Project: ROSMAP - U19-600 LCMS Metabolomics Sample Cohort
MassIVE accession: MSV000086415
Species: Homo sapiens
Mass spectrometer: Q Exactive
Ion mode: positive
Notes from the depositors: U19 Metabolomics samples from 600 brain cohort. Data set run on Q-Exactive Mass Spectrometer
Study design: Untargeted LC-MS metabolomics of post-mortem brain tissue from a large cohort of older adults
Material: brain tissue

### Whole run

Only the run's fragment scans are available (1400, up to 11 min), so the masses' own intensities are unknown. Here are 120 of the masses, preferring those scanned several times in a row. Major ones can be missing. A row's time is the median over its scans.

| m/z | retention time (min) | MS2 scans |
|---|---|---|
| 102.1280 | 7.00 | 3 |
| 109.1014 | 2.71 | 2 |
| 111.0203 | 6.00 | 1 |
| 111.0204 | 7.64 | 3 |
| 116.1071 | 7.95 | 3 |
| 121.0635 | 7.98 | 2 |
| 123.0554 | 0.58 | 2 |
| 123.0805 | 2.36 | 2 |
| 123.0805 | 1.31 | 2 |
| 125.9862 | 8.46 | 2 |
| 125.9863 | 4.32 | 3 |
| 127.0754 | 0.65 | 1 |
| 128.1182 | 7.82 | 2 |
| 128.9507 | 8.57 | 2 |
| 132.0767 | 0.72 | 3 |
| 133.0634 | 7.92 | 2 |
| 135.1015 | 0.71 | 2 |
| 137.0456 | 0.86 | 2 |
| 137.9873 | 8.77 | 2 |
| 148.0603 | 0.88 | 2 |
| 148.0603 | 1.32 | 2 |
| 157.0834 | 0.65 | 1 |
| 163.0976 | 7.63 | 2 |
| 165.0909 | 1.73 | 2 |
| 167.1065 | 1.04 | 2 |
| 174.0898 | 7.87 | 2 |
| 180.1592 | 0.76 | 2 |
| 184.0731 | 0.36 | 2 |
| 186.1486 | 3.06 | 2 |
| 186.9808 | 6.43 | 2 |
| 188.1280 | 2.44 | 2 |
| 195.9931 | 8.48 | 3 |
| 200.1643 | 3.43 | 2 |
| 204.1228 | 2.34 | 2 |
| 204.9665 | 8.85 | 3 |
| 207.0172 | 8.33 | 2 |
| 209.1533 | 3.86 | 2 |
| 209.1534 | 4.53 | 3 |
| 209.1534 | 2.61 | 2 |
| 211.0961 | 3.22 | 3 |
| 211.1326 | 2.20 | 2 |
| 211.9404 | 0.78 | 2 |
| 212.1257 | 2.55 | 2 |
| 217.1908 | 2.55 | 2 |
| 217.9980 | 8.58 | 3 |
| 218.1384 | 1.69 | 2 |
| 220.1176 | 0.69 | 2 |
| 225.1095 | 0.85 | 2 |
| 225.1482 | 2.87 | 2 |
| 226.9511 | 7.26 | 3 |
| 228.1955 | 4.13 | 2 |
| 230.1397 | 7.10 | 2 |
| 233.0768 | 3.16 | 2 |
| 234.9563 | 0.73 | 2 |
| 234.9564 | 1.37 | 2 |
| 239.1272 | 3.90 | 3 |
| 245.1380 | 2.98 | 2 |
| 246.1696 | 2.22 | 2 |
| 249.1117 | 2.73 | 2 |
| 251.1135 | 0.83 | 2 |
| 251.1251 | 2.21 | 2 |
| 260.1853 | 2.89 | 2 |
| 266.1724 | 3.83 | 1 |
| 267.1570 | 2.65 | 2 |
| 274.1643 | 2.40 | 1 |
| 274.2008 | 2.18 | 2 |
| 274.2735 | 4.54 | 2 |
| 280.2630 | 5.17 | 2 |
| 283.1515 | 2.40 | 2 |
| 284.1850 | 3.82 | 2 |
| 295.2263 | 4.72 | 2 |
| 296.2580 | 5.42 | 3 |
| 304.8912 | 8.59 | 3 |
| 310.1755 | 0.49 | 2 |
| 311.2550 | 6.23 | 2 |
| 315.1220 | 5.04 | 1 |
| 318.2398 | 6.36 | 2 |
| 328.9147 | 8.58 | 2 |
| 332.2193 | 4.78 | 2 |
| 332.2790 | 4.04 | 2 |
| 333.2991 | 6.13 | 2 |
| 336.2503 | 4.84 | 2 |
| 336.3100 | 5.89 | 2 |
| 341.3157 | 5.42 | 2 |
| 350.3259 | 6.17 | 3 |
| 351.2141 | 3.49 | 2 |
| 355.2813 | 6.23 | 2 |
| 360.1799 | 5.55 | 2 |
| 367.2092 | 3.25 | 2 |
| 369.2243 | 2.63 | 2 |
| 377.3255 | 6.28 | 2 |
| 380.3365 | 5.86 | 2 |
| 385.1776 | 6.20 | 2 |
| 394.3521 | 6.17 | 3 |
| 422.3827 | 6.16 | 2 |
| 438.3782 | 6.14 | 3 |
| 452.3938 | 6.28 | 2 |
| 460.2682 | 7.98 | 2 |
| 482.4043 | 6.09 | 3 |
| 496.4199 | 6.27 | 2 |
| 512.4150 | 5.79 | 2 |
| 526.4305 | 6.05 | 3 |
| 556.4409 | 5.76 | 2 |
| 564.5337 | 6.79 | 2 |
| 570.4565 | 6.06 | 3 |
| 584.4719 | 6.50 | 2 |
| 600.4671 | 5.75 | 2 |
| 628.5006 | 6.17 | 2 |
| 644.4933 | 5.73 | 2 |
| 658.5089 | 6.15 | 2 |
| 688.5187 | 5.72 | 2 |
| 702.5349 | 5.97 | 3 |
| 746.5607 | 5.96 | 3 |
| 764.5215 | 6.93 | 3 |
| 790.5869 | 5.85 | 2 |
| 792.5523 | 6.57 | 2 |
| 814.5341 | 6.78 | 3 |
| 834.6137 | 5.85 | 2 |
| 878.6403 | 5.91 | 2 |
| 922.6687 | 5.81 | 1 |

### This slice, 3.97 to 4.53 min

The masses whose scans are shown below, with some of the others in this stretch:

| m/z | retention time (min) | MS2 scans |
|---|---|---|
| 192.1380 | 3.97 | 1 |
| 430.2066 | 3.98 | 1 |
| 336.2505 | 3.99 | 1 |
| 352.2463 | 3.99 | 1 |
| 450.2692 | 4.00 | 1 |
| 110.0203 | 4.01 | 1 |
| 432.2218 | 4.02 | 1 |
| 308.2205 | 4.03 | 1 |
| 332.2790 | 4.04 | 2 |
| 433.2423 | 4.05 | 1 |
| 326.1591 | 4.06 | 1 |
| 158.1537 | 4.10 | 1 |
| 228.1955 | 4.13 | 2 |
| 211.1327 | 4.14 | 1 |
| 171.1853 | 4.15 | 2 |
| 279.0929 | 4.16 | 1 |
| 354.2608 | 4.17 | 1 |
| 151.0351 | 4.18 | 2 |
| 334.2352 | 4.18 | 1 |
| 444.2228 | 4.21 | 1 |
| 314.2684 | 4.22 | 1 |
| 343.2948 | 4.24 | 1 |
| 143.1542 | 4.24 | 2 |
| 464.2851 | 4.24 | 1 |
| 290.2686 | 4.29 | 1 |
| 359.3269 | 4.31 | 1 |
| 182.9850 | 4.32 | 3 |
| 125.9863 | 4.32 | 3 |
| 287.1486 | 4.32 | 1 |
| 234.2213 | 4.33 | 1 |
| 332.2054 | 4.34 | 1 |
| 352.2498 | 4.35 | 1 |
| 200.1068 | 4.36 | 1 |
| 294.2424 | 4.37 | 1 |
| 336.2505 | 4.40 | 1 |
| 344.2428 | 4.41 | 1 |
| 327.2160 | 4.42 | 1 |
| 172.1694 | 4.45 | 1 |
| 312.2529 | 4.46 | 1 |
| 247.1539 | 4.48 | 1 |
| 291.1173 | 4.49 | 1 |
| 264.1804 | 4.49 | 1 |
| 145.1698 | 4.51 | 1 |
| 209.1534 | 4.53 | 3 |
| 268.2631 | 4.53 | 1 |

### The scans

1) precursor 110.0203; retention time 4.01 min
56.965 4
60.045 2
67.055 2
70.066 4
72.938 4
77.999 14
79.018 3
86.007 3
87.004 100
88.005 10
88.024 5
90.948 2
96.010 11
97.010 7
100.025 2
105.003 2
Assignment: Likely inorganic or metal-containing ion. A better scan would help confirm this. Confidence 0.89.

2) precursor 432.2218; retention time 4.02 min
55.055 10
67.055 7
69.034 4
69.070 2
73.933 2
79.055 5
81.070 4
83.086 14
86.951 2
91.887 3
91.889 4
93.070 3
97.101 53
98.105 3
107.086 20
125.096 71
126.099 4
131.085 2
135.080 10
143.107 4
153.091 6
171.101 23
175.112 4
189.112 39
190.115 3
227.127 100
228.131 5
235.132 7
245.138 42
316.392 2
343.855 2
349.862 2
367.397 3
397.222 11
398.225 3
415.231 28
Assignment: C20H34NO9+; most likely C20H30O9 as [M+NH4]+. No structure assigned. A better scan would help confirm this. Confidence 0.91.
Fragment ions:
245.138 C12H21O5+ (C8H13NO4 lost)
235.132 C14H19O3+ (C6H15NO6 lost)
227.127 C12H19O4+
189.112 C9H17O4+
171.101 C9H15O3+
153.091 C9H13O2+
135.080 C9H11O+
125.096 C8H13O+
107.086 C8H11+
97.101 C7H13+
83.086 C6H11+
79.055 C6H7+
69.034 C4H5O+
67.055 C5H7+
55.055 C4H7+

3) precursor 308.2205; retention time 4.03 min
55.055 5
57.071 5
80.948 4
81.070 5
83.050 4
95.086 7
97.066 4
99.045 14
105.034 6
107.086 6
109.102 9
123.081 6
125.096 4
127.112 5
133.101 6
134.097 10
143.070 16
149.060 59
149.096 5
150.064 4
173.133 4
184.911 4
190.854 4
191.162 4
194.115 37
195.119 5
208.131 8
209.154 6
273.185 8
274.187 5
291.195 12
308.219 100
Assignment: Precursor loses NH3 to 291.195, H2O + NH3 to 273.185. Low-mass fragments fit 173.133 C13H17+, 149.096 C10H13O+, 143.070 C7H11O3+, 134.097 C9H12N+, 133.101 C10H13+, 127.112 C8H15O+, 125.096 C8H13O+, 123.081 C8H11O+, 109.102 C8H13+, 107.086 C8H11+, 99.045 C5H7O2+, 95.086 C7H11+, 81.070 C6H9+. Formula: undetermined. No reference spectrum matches.

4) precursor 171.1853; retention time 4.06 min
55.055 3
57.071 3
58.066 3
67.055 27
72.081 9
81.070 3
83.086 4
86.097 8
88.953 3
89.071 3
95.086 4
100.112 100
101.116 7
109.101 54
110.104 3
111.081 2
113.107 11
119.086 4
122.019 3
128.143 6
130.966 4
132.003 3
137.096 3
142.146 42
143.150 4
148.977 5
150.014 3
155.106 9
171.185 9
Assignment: C10H23N2+; most likely C10H22N2 as [M+H]+. No structure assigned. Confidence 0.84.
Fragment ions:
171.185 precursor
128.143 C8H18N+ (C2H5N lost)
113.107 C6H13N2+ (C4H10 lost)
100.112 C6H14N+ (C4H9N lost)
86.097 C5H12N+ (C5H11N lost)
83.086 C6H11+ (C4H12N2 lost)
72.081 C4H10N+ (C6H13N lost)
67.055 C5H7+

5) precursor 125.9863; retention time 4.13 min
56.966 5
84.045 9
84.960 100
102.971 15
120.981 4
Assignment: Likely calcium adduct ion: CaC3H4NO2+. Confidence 0.65.

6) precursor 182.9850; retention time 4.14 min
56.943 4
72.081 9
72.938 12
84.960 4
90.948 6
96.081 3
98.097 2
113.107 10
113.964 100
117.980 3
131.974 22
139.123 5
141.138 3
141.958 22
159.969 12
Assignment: Likely inorganic or metal-containing ion. Confidence 0.80.

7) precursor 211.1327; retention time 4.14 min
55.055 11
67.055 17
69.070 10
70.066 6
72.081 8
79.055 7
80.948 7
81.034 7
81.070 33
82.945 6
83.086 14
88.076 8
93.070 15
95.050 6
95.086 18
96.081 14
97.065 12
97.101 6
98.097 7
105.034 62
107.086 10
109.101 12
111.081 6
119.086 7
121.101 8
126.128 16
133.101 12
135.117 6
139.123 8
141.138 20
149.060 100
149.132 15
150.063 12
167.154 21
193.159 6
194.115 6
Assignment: C12H19O3+; most likely C12H18O3 as [M+H]+. No structure assigned. Confidence 0.82.
Fragment ions:
149.132 C11H17+ (CH2O3 lost)
149.060 C9H9O2+
135.117 C10H15+ (C2H4O3 lost)
133.101 C10H13+ (C2H6O3 lost)
121.101 C9H13+ (C3H6O3 lost)
119.086 C9H11+ (C3H8O3 lost)
111.081 C7H11O+ (C5H8O2 lost)
109.101 C8H13+ (C4H6O3 lost)
107.086 C8H11+ (C4H8O3 lost)
105.034 C7H5O+
97.101 C7H13+ (C5H6O3 lost)
97.065 C6H9O+ (C6H10O2 lost)
95.086 C7H11+ (C5H8O3 lost)
95.050 C6H7O+ (C6H12O2 lost)
93.070 C7H9+ (C5H10O3 lost)
83.086 C6H11+ (C6H8O3 lost)
81.070 C6H9+ (C6H10O3 lost)
81.034 C5H5O+ (C7H14O2 lost)
79.055 C6H7+ (C6H12O3 lost)
69.070 C5H9+ (C7H10O3 lost)
67.055 C5H7+ (C7H12O3 lost)
55.055 C4H7+ (C8H12O3 lost)

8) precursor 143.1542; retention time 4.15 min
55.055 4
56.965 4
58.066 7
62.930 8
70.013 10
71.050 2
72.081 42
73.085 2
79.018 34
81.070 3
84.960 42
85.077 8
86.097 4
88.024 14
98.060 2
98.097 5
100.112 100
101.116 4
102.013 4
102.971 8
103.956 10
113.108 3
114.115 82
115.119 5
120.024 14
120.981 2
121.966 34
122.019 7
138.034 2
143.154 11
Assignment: C8H19N2+; most likely C8H18N2 as [M+H]+. No structure assigned. Confidence 0.73.
Fragment ions:
143.154 precursor
100.112 C6H14N+ (C2H5N lost)
98.097 C6H12N+ (C2H7N lost)
86.097 C5H12N+ (C3H7N lost)
85.077 C4H9N2+ (C4H10 lost)
72.081 C4H10N+ (C4H9N lost)
58.066 C3H8N+ (C5H11N lost)

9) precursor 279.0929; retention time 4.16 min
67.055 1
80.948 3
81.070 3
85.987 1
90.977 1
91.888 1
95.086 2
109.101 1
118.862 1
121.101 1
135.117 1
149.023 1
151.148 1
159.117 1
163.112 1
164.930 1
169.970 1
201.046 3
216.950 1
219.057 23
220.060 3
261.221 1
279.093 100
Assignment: Best ion formula, uncertain: C18H16OP+.

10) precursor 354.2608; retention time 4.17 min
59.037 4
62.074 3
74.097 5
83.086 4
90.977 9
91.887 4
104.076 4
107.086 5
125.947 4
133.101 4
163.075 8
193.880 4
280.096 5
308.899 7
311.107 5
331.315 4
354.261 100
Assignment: Best ion formula, uncertain: C18H37NNaO4+. This ion alone may not settle the call.

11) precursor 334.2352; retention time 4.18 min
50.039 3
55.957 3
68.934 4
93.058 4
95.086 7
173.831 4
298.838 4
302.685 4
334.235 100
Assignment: Best ion formula, uncertain: C18H33NNaO3+. A better scan would help confirm this.

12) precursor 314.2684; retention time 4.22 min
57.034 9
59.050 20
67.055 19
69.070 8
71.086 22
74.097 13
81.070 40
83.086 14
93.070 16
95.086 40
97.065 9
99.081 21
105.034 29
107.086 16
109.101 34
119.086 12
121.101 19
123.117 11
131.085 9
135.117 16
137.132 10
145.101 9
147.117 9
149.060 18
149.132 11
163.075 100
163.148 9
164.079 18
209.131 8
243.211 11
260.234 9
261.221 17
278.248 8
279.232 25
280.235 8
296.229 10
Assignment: The ion is C18H36NO3+. Confidence 1.00.
Fragment ions:
279.232 C18H31O2+ (H2O + NH3 lost)
278.248 C18H32NO+ (2 H2O lost)
261.221 C18H29O+ (2 H2O + NH3 lost)
243.211 C18H27+
163.148 C12H19+
149.132 C11H17+
147.117 C11H15+
145.101 C11H13+
137.132 C10H17+ (C8H19NO3 lost)
135.117 C10H15+
131.085 C10H11+
123.117 C9H15+ (C9H21NO3 lost)
121.101 C9H13+
119.086 C9H11+
109.101 C8H13+
107.086 C8H11+
105.034 C7H5O+
99.081 C6H11O+
97.065 C6H9O+
95.086 C7H11+
93.070 C7H9+
83.086 C6H11+
81.070 C6H9+
71.086 C5H11+
69.070 C5H9+
67.055 C5H7+
59.050 C3H7O+
57.034 C3H5O+

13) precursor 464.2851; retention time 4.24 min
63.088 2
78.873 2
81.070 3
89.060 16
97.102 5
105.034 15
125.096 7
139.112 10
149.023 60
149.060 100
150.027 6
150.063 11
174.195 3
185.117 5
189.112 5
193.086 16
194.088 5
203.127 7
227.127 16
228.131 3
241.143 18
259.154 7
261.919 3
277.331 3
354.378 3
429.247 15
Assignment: Best ion formula, uncertain: C22H42NO9+.
Fragment ions:
259.154 C13H23O5+
203.127 C10H19O4+
193.086 C11H13O3+
189.112 C9H17O4+
185.117 C10H17O3+
149.060 C9H9O2+
149.023 C8H5O3+
139.112 C9H15O+
125.096 C8H13O+
105.034 C7H5O+
97.102 C7H13+
89.060 C4H9O2+

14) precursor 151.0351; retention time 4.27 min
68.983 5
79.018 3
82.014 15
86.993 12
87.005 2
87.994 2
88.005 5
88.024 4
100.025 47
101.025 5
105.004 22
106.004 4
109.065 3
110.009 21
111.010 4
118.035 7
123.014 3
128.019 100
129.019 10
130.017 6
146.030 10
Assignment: Likely magnesium adduct ion: MgC5H7N2O2+. Confidence 0.79.

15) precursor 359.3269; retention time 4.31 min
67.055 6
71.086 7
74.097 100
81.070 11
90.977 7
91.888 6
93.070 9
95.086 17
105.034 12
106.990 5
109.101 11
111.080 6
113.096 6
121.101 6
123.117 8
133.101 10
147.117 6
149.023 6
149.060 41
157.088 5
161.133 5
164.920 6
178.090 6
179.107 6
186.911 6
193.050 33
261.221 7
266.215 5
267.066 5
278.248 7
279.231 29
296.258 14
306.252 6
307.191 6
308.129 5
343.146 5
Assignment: Low-mass fragments fit 149.023 C8H5O3+, 147.117 C11H15+, 133.101 C10H13+, 123.117 C9H15+, 121.101 C9H13+, 113.096 C7H13O+, 111.080 C7H11O+, 109.101 C8H13+, 95.086 C7H11+, 93.070 C7H9+. Formula: undetermined. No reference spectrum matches.

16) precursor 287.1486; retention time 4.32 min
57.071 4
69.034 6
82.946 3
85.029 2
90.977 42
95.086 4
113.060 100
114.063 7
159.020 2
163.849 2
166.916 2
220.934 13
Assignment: [M+H]+ of C14H22O6, probably C=C(C)C(=O)OCCOCCOCCOC(=O)C(=C)C. Confidence 0.71.
Fragment ions:
113.060 C6H9O2+ (piece *CCOC(=O)C(=C)C)
95.086 C7H11+ (C7H12O6 lost)
69.034 C4H5O+ (piece *C(=O)C(=C)C)
Possible structures for C14H22O6 [M+H]+ (probability):
C=C(C)C(=O)OCCOCCOCCOC(=O)C(=C)C: 71%
none of these: 29%

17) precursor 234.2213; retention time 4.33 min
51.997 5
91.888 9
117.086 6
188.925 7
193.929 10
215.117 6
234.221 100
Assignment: Best ion formula, uncertain: C16H28N+. A better scan would help confirm this.

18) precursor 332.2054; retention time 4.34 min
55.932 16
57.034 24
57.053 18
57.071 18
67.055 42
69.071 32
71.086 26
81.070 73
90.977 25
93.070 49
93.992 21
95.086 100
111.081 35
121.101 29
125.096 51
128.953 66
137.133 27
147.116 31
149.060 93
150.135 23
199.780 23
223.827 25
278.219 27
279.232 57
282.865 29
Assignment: Low-mass fragments fit 137.133 C10H17+, 125.096 C8H13O+, 121.101 C9H13+, 111.081 C7H11O+, 95.086 C7H11+, 93.070 C7H9+, 81.070 C6H9+, 71.086 C5H11+. Formula: undetermined. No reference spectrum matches.

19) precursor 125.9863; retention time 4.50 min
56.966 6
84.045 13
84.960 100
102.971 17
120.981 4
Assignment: Likely calcium adduct ion: CaC3H4NO2+. Confidence 0.65.

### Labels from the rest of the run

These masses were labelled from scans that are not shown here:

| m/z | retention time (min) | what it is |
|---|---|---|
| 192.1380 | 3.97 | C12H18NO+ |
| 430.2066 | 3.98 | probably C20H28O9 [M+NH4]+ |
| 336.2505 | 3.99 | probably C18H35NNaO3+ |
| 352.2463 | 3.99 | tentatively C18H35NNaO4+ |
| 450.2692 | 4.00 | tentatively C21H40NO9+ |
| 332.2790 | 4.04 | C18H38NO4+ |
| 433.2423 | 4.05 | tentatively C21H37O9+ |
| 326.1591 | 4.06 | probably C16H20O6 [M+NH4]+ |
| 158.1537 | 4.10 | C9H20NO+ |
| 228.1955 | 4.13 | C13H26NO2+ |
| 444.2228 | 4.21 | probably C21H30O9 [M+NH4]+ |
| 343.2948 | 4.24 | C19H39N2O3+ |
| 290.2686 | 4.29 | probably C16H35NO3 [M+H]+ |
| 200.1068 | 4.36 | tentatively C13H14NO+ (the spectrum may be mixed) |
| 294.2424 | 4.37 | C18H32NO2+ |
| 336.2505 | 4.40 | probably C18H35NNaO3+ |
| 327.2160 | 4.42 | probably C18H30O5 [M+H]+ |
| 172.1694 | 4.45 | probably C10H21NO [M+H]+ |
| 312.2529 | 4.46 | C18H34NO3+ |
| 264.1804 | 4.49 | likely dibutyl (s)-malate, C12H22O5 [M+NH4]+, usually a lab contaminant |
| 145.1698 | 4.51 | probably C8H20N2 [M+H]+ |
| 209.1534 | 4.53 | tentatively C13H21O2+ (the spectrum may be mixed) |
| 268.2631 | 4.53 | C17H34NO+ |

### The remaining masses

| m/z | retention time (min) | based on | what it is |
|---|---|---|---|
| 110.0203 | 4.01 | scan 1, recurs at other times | probably an inorganic or metal-containing ion (perhaps background, or a peak's tail) |
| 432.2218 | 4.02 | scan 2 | probably C20H30O9 [M+NH4]+ |
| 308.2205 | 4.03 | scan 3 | unknown |
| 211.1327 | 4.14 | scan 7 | probably C12H18O3 [M+H]+ |
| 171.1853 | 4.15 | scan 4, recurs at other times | probably C10H22N2 [M+H]+ (perhaps background, or a peak's tail) |
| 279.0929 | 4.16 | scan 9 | tentatively C18H16OP+ |
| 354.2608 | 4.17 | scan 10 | tentatively C18H37NNaO4+ |
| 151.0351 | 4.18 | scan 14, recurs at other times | probably a magnesium adduct ion (perhaps background, or a peak's tail) |
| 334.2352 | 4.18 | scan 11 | tentatively C18H33NNaO3+ |
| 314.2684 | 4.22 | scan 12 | C18H36NO3+ |
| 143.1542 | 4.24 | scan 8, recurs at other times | probably C8H18N2 [M+H]+ (perhaps background, or a peak's tail) |
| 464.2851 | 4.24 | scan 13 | tentatively C22H42NO9+ |
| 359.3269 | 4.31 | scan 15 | unknown |
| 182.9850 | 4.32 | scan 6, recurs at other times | probably an inorganic or metal-containing ion (perhaps background, or a peak's tail) |
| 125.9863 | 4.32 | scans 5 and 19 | probably a calcium adduct ion |
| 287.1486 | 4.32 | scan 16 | likely C=C(C)C(=O)OCCOCCOCCOC(=O)C(=C)C, C14H22O6 [M+H]+, usually a lab contaminant |
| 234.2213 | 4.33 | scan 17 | tentatively C16H28N+ |
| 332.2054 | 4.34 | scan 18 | unknown |
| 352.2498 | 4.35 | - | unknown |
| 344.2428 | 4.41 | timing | probably [M+NH4]+ of the molecule that gives 327.2160 (C18H30O5) |
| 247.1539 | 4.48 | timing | probably [M+H]+ of the molecule that gives 264.1804 (likely dibutyl (s)-malate), usually a lab contaminant |
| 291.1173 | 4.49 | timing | probably [M+2Na-H]+ of the molecule that gives 264.1804 (likely dibutyl (s)-malate), usually a lab contaminant |

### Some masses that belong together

- At 4.42 min, 2 masses probably come from one molecule, C18H30O5: 327.2160 [M+H]+ and 344.2428 [M+NH4]+.
- At 4.49 min, 3 masses probably come from one molecule, likely dibutyl (s)-malate (C12H22O5), usually a lab contaminant: 264.1804 [M+NH4]+, 247.1539 [M+H]+ and 291.1173 [M+2Na-H]+.